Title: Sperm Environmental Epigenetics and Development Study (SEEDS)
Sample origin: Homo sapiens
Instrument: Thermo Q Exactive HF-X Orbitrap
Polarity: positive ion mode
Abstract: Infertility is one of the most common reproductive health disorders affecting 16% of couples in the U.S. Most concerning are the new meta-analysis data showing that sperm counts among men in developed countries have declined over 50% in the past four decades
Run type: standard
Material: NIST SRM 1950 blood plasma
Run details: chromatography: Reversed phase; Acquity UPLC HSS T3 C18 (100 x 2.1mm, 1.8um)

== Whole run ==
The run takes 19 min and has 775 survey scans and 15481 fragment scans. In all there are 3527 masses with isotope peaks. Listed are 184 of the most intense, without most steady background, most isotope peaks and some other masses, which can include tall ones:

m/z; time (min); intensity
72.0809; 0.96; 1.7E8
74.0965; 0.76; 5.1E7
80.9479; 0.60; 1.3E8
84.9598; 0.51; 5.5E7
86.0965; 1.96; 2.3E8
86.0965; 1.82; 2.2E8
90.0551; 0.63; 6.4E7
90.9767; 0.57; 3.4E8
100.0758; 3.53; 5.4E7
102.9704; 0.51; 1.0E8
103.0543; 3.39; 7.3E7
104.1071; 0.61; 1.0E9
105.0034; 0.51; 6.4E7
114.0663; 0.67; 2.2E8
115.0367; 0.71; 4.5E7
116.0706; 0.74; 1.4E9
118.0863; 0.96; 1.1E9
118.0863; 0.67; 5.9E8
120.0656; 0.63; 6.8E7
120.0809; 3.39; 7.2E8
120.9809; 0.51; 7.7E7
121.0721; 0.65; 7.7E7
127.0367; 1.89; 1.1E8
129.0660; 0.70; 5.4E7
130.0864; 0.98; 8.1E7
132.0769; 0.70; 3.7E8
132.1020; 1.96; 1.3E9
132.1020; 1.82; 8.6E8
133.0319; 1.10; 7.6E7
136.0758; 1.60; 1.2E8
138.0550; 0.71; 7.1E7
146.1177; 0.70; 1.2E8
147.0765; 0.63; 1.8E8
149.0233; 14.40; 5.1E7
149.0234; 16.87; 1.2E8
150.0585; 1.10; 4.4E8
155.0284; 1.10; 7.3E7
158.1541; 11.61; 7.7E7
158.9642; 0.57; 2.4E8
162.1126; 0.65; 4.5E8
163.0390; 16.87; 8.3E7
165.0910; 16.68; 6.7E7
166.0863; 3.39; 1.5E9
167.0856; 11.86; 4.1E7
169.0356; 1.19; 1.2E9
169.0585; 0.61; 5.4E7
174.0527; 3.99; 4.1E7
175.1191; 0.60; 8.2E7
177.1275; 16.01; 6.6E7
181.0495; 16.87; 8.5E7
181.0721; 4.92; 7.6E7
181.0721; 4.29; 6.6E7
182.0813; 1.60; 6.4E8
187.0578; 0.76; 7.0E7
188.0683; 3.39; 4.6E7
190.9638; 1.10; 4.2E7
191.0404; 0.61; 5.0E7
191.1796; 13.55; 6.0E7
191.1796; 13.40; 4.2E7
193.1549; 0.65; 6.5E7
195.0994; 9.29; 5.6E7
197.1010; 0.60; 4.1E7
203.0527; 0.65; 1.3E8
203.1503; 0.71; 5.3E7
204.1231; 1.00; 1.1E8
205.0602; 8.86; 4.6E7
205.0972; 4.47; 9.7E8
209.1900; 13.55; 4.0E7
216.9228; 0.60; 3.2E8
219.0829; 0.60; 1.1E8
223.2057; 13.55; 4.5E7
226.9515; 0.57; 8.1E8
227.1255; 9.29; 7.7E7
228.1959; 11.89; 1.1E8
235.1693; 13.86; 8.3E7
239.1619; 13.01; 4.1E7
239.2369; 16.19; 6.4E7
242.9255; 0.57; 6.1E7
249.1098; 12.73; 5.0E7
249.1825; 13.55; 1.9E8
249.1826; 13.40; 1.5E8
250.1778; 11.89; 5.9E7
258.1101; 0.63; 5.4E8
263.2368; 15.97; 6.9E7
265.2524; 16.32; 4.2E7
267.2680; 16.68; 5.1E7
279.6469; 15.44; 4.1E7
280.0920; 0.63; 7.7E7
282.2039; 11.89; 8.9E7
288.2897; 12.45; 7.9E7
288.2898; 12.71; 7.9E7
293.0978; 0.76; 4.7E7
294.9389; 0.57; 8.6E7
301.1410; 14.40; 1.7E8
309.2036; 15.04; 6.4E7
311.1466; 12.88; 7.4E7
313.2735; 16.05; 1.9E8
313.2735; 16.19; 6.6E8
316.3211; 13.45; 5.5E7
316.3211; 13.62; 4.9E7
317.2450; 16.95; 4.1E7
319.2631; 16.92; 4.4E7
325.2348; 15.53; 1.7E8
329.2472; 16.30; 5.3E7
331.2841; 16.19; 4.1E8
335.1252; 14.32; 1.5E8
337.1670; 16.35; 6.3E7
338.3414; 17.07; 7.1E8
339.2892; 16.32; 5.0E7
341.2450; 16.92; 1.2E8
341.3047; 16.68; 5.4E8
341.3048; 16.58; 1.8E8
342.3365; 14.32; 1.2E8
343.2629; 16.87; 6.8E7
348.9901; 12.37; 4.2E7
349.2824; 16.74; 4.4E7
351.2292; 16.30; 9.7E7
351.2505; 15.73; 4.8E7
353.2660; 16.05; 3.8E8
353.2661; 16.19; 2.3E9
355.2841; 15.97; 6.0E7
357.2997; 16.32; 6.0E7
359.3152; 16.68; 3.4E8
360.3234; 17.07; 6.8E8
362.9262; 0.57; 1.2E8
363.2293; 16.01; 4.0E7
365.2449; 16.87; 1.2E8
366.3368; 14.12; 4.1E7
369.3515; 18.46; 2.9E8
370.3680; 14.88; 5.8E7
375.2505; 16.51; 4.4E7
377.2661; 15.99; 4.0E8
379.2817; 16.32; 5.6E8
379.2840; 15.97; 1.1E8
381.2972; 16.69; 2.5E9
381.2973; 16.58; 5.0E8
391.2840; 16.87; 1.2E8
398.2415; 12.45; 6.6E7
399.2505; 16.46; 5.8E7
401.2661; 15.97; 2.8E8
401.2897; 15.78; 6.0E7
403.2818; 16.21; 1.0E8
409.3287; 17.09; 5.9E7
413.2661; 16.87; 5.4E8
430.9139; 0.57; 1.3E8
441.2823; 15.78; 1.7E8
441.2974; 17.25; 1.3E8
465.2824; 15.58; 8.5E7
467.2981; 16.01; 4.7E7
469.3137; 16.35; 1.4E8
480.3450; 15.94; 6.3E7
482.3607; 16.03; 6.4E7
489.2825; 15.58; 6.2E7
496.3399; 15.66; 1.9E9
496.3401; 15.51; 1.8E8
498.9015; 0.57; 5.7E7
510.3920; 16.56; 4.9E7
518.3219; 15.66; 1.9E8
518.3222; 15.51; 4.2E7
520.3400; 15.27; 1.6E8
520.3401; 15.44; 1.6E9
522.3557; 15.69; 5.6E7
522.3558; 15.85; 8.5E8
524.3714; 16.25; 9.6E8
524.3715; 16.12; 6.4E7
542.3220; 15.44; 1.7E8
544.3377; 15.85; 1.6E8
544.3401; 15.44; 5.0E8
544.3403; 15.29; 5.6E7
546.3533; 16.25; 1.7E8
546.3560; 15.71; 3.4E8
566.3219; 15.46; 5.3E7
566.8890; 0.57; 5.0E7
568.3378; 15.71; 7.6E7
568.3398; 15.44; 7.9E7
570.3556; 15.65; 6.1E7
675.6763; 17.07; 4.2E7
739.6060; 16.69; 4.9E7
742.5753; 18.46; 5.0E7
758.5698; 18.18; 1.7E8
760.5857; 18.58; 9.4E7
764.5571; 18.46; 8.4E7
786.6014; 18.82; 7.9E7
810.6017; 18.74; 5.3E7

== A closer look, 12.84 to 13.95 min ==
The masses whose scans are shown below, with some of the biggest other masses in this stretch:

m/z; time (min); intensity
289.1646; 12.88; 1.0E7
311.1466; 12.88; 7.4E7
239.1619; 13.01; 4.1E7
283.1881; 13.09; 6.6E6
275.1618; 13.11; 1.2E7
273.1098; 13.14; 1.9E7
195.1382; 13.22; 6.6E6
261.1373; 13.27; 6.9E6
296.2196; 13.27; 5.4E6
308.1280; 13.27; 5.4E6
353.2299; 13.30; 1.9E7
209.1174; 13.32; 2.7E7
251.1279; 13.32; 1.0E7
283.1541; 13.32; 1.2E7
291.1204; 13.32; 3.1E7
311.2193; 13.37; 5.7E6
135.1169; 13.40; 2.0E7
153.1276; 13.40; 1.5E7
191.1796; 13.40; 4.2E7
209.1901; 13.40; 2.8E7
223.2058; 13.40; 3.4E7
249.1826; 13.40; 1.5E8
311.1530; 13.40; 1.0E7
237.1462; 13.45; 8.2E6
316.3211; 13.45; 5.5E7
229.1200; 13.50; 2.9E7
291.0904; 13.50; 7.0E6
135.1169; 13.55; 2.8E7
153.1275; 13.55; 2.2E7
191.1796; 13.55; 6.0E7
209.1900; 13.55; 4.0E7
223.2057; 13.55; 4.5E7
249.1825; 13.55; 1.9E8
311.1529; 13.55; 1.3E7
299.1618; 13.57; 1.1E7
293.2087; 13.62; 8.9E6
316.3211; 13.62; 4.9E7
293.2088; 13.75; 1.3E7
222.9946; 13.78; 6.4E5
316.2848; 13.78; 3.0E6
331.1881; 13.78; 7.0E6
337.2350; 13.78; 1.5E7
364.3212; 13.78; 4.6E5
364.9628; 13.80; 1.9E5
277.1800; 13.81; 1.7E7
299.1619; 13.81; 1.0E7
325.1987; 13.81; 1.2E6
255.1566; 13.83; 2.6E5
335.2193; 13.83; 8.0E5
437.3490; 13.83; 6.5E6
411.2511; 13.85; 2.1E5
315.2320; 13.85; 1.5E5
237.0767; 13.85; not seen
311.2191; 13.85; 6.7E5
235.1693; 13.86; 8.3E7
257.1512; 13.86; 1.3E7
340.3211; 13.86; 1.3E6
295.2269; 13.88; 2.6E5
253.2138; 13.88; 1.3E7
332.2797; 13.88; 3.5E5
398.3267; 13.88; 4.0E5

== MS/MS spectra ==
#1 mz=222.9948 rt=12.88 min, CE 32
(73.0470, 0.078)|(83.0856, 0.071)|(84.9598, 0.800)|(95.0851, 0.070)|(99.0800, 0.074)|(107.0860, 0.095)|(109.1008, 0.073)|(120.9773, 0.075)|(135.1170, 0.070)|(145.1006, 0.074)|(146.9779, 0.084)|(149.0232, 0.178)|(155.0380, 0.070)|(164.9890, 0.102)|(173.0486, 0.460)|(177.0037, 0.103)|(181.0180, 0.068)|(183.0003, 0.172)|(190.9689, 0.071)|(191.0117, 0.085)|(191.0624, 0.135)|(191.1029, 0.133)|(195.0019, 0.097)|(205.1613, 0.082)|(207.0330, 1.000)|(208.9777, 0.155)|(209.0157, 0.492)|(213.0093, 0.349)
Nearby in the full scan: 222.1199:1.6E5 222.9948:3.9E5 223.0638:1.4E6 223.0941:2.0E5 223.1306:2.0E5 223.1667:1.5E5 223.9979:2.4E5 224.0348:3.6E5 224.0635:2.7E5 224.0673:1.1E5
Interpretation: No confident match or formula. The spectrum may be mixed.

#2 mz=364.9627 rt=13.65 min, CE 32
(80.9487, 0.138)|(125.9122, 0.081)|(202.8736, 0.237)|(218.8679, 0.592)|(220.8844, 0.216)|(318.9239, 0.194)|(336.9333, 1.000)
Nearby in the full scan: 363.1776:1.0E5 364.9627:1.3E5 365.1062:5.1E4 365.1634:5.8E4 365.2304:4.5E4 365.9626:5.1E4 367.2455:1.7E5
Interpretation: Reads as inorganic or metal-containing ion. The spectrum may be mixed.

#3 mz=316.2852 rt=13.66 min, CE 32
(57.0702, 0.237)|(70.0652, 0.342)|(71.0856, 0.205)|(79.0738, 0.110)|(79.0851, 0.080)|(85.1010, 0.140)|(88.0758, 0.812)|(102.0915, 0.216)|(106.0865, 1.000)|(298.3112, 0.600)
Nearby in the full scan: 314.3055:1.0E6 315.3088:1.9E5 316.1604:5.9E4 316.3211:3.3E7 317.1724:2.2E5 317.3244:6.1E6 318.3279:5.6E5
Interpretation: Ion C18H38NO3+, likely [M+H]+ of C18H37NO3; structure open. Likely class: Fatty Acyls. The spectrum may be mixed.
Ranked candidates for C18H37NO3 [M+H]+: N,N-bis(2-hydroxyethyl)tetradecanamide, CCCCCCCCCCCCCC(=O)N(CCO)CCO 0.50; not listed 0.50
Peak assignments: 57.0702 = C4H9+; 70.0652 = C4H8N+; 71.0856 = C5H11+; 85.1010 = C6H13+; 88.0758 = C4H10NO+; 102.0915 = C5H12NO+; 106.0865 = C4H12NO2+

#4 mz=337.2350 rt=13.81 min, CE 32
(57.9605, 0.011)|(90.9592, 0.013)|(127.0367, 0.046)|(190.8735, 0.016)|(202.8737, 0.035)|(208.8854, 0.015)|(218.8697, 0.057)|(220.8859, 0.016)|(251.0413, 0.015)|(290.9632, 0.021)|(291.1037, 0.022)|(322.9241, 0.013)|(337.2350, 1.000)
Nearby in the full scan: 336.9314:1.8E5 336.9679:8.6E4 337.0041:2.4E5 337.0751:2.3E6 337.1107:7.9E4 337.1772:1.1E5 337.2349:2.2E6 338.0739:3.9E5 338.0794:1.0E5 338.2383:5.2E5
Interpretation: Best ion formula, uncertain: C18H34NaO4+. Another ion of the same compound would help confirm this. The spectrum may be mixed.

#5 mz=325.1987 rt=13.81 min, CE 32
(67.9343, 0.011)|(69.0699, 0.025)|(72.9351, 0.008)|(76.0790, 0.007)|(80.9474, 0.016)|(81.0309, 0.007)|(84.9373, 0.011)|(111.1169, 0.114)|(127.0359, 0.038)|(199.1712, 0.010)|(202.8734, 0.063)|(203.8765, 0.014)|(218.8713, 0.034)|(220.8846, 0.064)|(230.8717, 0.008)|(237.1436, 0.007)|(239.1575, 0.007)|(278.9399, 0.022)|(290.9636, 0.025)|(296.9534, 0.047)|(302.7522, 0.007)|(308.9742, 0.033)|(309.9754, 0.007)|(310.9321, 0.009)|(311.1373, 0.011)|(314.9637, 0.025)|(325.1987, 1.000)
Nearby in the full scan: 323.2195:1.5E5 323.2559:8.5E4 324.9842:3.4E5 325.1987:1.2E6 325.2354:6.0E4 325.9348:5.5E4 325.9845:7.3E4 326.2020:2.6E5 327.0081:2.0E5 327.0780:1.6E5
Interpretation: Ion C16H30NaO5+, likely [M+Na]+ of C16H30O5; structure open.

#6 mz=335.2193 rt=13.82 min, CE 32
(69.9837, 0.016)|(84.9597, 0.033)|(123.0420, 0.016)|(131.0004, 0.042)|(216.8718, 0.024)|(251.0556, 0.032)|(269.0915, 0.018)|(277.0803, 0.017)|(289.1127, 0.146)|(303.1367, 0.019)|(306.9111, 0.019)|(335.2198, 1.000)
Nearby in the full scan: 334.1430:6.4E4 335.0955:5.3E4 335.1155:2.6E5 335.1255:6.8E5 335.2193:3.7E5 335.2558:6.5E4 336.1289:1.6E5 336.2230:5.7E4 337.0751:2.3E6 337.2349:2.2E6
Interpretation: Best ion formula, uncertain: C18H32NaO4+. This scan alone may not settle the call. The spectrum may be mixed.

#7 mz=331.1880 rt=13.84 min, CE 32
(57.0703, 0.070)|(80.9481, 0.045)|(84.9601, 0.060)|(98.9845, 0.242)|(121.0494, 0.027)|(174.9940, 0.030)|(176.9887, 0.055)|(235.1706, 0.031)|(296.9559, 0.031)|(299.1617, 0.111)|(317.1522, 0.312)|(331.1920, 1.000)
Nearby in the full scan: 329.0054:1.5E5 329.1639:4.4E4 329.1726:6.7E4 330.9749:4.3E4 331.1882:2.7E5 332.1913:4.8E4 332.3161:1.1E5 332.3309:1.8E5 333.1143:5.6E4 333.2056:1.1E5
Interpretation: Precursor loses CH4O to 299.1617. Low-mass fragments fit 57.0703 C4H9+.

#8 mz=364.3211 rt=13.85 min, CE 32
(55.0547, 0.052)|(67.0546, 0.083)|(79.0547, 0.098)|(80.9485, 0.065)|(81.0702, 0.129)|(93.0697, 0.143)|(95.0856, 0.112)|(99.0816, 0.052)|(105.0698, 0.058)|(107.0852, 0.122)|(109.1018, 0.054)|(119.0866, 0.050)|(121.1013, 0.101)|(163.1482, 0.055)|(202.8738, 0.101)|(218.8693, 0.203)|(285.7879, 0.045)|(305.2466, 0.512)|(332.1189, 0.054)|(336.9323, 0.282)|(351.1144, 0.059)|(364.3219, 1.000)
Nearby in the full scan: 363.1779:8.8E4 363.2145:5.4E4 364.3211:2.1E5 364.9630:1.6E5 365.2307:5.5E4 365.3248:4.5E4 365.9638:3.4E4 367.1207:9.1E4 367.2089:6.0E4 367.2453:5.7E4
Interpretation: Best ion formula, uncertain: C23H42NO2+. The call may need more than this one scan.

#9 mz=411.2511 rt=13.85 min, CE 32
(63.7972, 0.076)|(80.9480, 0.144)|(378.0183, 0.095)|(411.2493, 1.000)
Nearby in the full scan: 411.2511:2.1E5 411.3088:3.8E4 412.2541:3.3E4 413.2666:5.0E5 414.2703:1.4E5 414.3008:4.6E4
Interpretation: Ion formula C24H36NaO4+; adduct and structure open. Another ion of the same compound would help confirm this.

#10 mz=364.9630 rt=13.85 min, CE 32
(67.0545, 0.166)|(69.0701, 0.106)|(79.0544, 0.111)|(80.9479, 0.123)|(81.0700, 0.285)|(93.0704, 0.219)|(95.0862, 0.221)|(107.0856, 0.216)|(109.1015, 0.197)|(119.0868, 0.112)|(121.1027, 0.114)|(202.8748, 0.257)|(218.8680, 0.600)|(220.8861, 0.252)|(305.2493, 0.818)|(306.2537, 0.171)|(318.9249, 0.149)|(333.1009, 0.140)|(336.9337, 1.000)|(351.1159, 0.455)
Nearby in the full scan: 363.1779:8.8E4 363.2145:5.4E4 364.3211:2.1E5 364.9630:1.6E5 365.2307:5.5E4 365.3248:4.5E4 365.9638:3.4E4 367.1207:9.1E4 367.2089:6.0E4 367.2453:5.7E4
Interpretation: Reads as inorganic or metal-containing ion. This scan alone may not settle the call. The spectrum may be mixed.

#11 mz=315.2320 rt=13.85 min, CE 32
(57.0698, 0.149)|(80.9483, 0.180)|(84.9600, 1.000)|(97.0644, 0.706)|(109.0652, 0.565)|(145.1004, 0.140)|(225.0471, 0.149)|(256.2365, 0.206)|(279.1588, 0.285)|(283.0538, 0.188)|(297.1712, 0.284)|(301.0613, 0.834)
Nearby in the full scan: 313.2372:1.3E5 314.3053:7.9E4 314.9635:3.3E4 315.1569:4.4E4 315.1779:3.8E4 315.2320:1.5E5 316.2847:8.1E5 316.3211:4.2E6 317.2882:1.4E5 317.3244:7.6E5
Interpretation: Ion C21H31O2+, likely [M+H]+ of C21H30O2; structure open. Some main peaks are unassigned, so the spectrum may be mixed.

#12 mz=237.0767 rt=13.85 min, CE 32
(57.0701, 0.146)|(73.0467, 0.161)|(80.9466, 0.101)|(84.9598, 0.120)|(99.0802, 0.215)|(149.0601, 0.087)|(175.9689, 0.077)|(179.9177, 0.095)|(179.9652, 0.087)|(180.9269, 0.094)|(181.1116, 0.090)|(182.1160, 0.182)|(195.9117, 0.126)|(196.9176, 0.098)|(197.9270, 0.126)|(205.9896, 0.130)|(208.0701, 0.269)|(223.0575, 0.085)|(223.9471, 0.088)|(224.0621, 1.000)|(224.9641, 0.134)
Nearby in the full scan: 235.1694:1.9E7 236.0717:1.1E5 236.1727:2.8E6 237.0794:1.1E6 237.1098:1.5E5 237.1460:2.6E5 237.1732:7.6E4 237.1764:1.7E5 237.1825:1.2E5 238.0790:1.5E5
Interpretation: Low-mass fragments fit 99.0802 C6H11O+, 57.0701 C4H9+.

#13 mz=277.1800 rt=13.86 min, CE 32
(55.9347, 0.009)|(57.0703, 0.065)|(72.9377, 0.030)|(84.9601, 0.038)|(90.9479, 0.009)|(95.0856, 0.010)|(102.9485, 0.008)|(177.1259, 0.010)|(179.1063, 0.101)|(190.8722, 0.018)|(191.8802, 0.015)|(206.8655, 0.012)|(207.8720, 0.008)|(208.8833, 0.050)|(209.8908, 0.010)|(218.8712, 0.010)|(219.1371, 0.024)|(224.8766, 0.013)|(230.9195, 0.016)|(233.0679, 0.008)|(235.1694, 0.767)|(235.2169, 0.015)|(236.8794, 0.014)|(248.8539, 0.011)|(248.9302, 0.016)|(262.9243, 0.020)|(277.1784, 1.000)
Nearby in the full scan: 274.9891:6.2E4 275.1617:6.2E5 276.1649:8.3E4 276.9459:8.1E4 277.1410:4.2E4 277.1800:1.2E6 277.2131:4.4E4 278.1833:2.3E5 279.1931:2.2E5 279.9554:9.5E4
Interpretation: Precursor loses C2H2O to 235.1694. Formula candidates: C17H25O3+, score 0.78. Assuming C17H25O3+: fragment formulas: 235.1694 C15H23O2+, 179.1063 C11H15O2+, 57.0703 C4H9+.

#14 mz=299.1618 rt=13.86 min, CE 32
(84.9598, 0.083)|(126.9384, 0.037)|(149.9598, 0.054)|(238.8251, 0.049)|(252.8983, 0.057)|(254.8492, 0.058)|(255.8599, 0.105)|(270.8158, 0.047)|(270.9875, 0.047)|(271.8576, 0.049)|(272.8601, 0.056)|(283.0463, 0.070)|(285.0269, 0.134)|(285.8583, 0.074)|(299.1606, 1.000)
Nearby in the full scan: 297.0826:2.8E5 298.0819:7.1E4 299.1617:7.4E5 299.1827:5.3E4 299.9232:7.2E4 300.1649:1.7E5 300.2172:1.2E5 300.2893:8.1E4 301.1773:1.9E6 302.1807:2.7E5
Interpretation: Ion formula C17H24NaO3+; adduct and structure open. This scan alone may not settle the call.

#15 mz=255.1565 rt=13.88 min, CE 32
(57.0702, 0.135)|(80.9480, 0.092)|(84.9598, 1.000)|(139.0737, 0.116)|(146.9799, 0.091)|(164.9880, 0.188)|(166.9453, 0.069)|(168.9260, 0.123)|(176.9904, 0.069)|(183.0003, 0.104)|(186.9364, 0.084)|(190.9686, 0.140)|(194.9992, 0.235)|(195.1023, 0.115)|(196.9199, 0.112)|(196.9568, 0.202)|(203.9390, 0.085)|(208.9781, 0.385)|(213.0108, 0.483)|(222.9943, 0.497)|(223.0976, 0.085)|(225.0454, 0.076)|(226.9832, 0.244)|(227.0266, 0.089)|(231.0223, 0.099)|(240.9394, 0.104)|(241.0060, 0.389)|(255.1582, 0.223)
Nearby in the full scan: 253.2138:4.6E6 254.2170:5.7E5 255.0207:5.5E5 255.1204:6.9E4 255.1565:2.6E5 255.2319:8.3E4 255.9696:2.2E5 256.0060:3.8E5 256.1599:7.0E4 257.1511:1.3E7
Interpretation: Low-mass fragments fit 57.0702 C4H9+. The spectrum may be mixed.

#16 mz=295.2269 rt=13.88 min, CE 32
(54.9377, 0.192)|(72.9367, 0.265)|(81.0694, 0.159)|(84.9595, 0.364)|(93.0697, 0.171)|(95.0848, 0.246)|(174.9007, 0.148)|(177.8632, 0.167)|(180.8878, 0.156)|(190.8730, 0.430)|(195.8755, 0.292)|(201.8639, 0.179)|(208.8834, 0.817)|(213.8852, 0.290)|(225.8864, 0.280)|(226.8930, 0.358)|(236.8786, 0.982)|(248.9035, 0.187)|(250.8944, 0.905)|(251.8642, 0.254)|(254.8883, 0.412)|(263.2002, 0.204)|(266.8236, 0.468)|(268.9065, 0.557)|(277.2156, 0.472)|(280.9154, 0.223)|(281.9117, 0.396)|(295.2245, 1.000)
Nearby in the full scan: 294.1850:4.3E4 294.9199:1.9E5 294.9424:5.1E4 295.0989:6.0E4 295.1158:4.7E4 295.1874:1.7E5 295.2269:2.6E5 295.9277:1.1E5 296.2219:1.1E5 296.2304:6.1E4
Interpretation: Precursor loses H2O to 277.2156. Low-mass fragments fit 93.0697 C7H9+, 81.0694 C6H9+. The spectrum may be mixed.

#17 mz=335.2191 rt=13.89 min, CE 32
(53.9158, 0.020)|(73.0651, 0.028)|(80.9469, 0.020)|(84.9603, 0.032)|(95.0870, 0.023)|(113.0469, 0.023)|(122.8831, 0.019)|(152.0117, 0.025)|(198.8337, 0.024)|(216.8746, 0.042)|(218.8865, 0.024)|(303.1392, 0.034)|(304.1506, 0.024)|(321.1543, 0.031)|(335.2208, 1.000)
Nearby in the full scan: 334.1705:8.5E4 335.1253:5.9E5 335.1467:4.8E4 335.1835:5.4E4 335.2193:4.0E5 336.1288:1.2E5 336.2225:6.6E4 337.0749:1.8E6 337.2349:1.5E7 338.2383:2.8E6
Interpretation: Best ion formula, uncertain: C18H32NaO4+. This scan alone may not settle the call. The spectrum may be mixed.

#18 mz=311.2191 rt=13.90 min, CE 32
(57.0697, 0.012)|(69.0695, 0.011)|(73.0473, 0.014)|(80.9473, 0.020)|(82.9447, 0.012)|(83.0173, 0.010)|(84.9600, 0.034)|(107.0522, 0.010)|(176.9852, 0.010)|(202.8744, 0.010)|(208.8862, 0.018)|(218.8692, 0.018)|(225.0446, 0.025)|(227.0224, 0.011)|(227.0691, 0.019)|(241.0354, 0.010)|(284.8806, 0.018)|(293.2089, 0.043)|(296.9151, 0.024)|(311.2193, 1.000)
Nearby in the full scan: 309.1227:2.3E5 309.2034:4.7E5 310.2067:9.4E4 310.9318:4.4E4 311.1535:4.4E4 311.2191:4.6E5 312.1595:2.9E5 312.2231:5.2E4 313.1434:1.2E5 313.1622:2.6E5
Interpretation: Precursor loses H2O to 293.2089. Low-mass fragments fit 69.0695 C5H9+, 57.0697 C4H9+.

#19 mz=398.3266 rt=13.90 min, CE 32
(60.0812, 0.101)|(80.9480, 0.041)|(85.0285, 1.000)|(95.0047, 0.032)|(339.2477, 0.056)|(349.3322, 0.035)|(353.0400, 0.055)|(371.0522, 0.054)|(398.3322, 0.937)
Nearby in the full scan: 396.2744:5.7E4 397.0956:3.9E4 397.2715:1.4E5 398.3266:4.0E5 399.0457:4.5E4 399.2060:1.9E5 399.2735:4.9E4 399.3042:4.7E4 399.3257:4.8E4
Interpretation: Formula candidates: C23H44NO4+, score 0.76. The first would be C23H43NO4 as [M+H]+. Assuming C23H44NO4+: peaks explained: 85.0285 C4H5O2+, 60.0812 C3H10N+.

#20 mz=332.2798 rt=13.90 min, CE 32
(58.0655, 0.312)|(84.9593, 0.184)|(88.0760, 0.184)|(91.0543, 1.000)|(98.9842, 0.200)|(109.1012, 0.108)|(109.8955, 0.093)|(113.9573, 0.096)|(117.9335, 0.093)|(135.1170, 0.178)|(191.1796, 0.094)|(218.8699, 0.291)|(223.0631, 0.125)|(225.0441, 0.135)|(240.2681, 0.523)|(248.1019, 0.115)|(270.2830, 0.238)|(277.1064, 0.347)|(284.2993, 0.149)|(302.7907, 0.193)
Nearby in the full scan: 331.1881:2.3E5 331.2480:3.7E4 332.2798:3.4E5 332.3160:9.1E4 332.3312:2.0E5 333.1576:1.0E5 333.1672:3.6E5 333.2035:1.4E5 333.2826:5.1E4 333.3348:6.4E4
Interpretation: Best ion formula, uncertain: C18H38NO4+.
Peak assignments: 58.0655 = C3H8N+; 88.0760 = C4H10NO+; 91.0543 = C7H7+; 109.1012 = C8H13+; 135.1170 = C10H15+; 240.2681 = C16H34N+ loss of C2H4O4

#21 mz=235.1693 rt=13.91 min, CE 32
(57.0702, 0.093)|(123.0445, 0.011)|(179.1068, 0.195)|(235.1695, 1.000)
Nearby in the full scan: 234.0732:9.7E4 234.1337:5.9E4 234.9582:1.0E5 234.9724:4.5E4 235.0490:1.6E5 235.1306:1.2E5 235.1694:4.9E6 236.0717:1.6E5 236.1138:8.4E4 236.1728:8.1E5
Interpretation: Likely 3,5-Ditert-butyl-4-hydroxybenzaldehyde, CC(C)(C)c1cc(C=O)cc(C(C)(C)C)c1O (C15H22O2, [M+H]+).
Ranked candidates for C15H22O2 [M+H]+: 3,5-Ditert-butyl-4-hydroxybenzaldehyde, CC(C)(C)c1cc(C=O)cc(C(C)(C)C)c1O 0.88; 3,5-Di-tert-butylsalicylaldehyde, CC(C)(C)c1cc(C=O)c(O)c(C(C)(C)C)c1 0.06; not listed 0.06
Peak assignments: 57.0702 = C4H9+ (piece *C(C)(C)C); 123.0445 = C7H7O2+; 179.1068 = C11H15O2+ (piece *c1cc(C=O)cc(C(C)(C)C)c1O); 235.1695 = C15H23O2+ precursor

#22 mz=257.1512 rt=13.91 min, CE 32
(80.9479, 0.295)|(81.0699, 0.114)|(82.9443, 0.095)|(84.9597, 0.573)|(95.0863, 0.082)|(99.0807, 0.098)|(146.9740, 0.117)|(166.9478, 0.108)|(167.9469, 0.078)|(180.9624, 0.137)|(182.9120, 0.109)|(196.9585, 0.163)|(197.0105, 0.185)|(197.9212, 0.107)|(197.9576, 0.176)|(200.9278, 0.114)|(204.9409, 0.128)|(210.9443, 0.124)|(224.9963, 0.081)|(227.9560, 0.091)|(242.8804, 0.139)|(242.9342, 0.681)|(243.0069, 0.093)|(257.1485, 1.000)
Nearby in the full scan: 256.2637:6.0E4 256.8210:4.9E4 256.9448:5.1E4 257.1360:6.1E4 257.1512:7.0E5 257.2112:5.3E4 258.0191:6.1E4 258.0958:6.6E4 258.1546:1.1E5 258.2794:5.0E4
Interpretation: Elutes with scan 21, and the two masses fit one molecule, C15H22O2, as [M+H]+ there and [M+Na]+ here. Without that clue: Low-mass fragments fit 99.0807 C6H11O+, 81.0699 C6H9+.

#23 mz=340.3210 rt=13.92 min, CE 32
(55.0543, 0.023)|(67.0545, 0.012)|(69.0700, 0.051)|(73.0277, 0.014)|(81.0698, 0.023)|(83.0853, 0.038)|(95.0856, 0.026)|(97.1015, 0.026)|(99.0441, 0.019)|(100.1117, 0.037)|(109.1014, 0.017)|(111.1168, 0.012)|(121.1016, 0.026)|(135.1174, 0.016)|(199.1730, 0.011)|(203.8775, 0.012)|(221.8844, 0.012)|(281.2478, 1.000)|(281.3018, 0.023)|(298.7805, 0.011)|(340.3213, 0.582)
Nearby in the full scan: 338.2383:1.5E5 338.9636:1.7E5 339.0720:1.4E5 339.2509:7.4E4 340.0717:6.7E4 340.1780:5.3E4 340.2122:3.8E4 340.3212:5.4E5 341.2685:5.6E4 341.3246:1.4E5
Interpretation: Probably FA 16:1 ester of choline, C21H42NO2, as [M]+.
Peak assignments: 69.0700 = C5H9+; 281.2478 = C18H33O2+ loss of C3H9N; 340.3213 = C21H42NO2+ precursor

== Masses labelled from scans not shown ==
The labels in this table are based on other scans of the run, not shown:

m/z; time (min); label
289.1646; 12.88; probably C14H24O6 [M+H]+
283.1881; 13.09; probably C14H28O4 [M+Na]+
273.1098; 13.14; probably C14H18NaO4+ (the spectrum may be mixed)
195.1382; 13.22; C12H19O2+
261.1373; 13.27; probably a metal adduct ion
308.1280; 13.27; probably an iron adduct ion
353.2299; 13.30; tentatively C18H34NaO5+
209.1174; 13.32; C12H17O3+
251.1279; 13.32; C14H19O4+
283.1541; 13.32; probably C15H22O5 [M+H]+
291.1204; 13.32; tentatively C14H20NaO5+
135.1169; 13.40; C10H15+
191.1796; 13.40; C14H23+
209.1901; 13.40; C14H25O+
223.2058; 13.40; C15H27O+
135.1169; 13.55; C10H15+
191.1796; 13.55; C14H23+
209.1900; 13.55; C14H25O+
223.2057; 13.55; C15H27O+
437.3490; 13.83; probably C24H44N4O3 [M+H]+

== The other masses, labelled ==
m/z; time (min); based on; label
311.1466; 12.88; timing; probably [M+Na]+ of the molecule that gives 289.1646 (C14H24O6)
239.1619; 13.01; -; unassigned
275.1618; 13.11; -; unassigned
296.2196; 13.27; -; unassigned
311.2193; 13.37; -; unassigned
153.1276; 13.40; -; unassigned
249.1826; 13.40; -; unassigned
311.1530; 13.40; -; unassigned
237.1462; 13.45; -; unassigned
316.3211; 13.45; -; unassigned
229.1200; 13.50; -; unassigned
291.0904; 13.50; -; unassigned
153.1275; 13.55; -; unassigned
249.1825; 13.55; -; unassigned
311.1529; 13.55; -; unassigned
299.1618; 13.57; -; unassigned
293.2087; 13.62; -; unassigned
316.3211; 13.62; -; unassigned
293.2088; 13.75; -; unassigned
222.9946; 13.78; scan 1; unassigned
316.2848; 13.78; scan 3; probably C18H37NO3 [M+H]+ (the spectrum may be mixed)
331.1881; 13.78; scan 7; unassigned
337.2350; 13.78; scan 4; tentatively C18H34NaO4+ (the spectrum may be mixed)
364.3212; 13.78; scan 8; tentatively C23H42NO2+
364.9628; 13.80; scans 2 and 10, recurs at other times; probably an inorganic or metal-containing ion (perhaps background, or a peak's tail)
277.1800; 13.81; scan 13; unassigned
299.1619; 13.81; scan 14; probably C17H24NaO3+
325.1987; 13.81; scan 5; probably C16H30O5 [M+Na]+
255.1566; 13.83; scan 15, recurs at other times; unassigned (perhaps background, or a peak's tail)
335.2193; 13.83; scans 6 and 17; tentatively C18H32NaO4+ (the spectrum may be mixed)
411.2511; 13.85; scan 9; probably C24H36NaO4+
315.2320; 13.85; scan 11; probably C21H30O2 [M+H]+ (the spectrum may be mixed)
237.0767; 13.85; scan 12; unassigned
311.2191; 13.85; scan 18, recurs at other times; unassigned (perhaps background, or a peak's tail)
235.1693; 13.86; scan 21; likely 3,5-Ditert-butyl-4-hydroxybenzaldehyde, C15H22O2 [M+H]+, usually a lab contaminant
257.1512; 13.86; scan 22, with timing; probably [M+Na]+ of the molecule that gives 235.1693 (likely 3,5-Ditert-butyl-4-hydroxybenzaldehyde), usually a lab contaminant
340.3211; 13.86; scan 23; likely FA 16:1 ester of choline, C21H42NO2 [M]+
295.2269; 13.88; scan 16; unassigned
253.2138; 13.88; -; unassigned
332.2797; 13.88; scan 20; tentatively C18H38NO4+
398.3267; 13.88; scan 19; unassigned

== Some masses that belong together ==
- At 12.88 min, 2 masses probably come from one molecule, C14H24O6: 289.1646 [M+H]+ and 311.1466 [M+Na]+.
- At 13.86 min, 2 masses probably come from one molecule, likely 3,5-Ditert-butyl-4-hydroxybenzaldehyde (C15H22O2), usually a lab contaminant: 235.1693 [M+H]+ and 257.1512 [M+Na]+.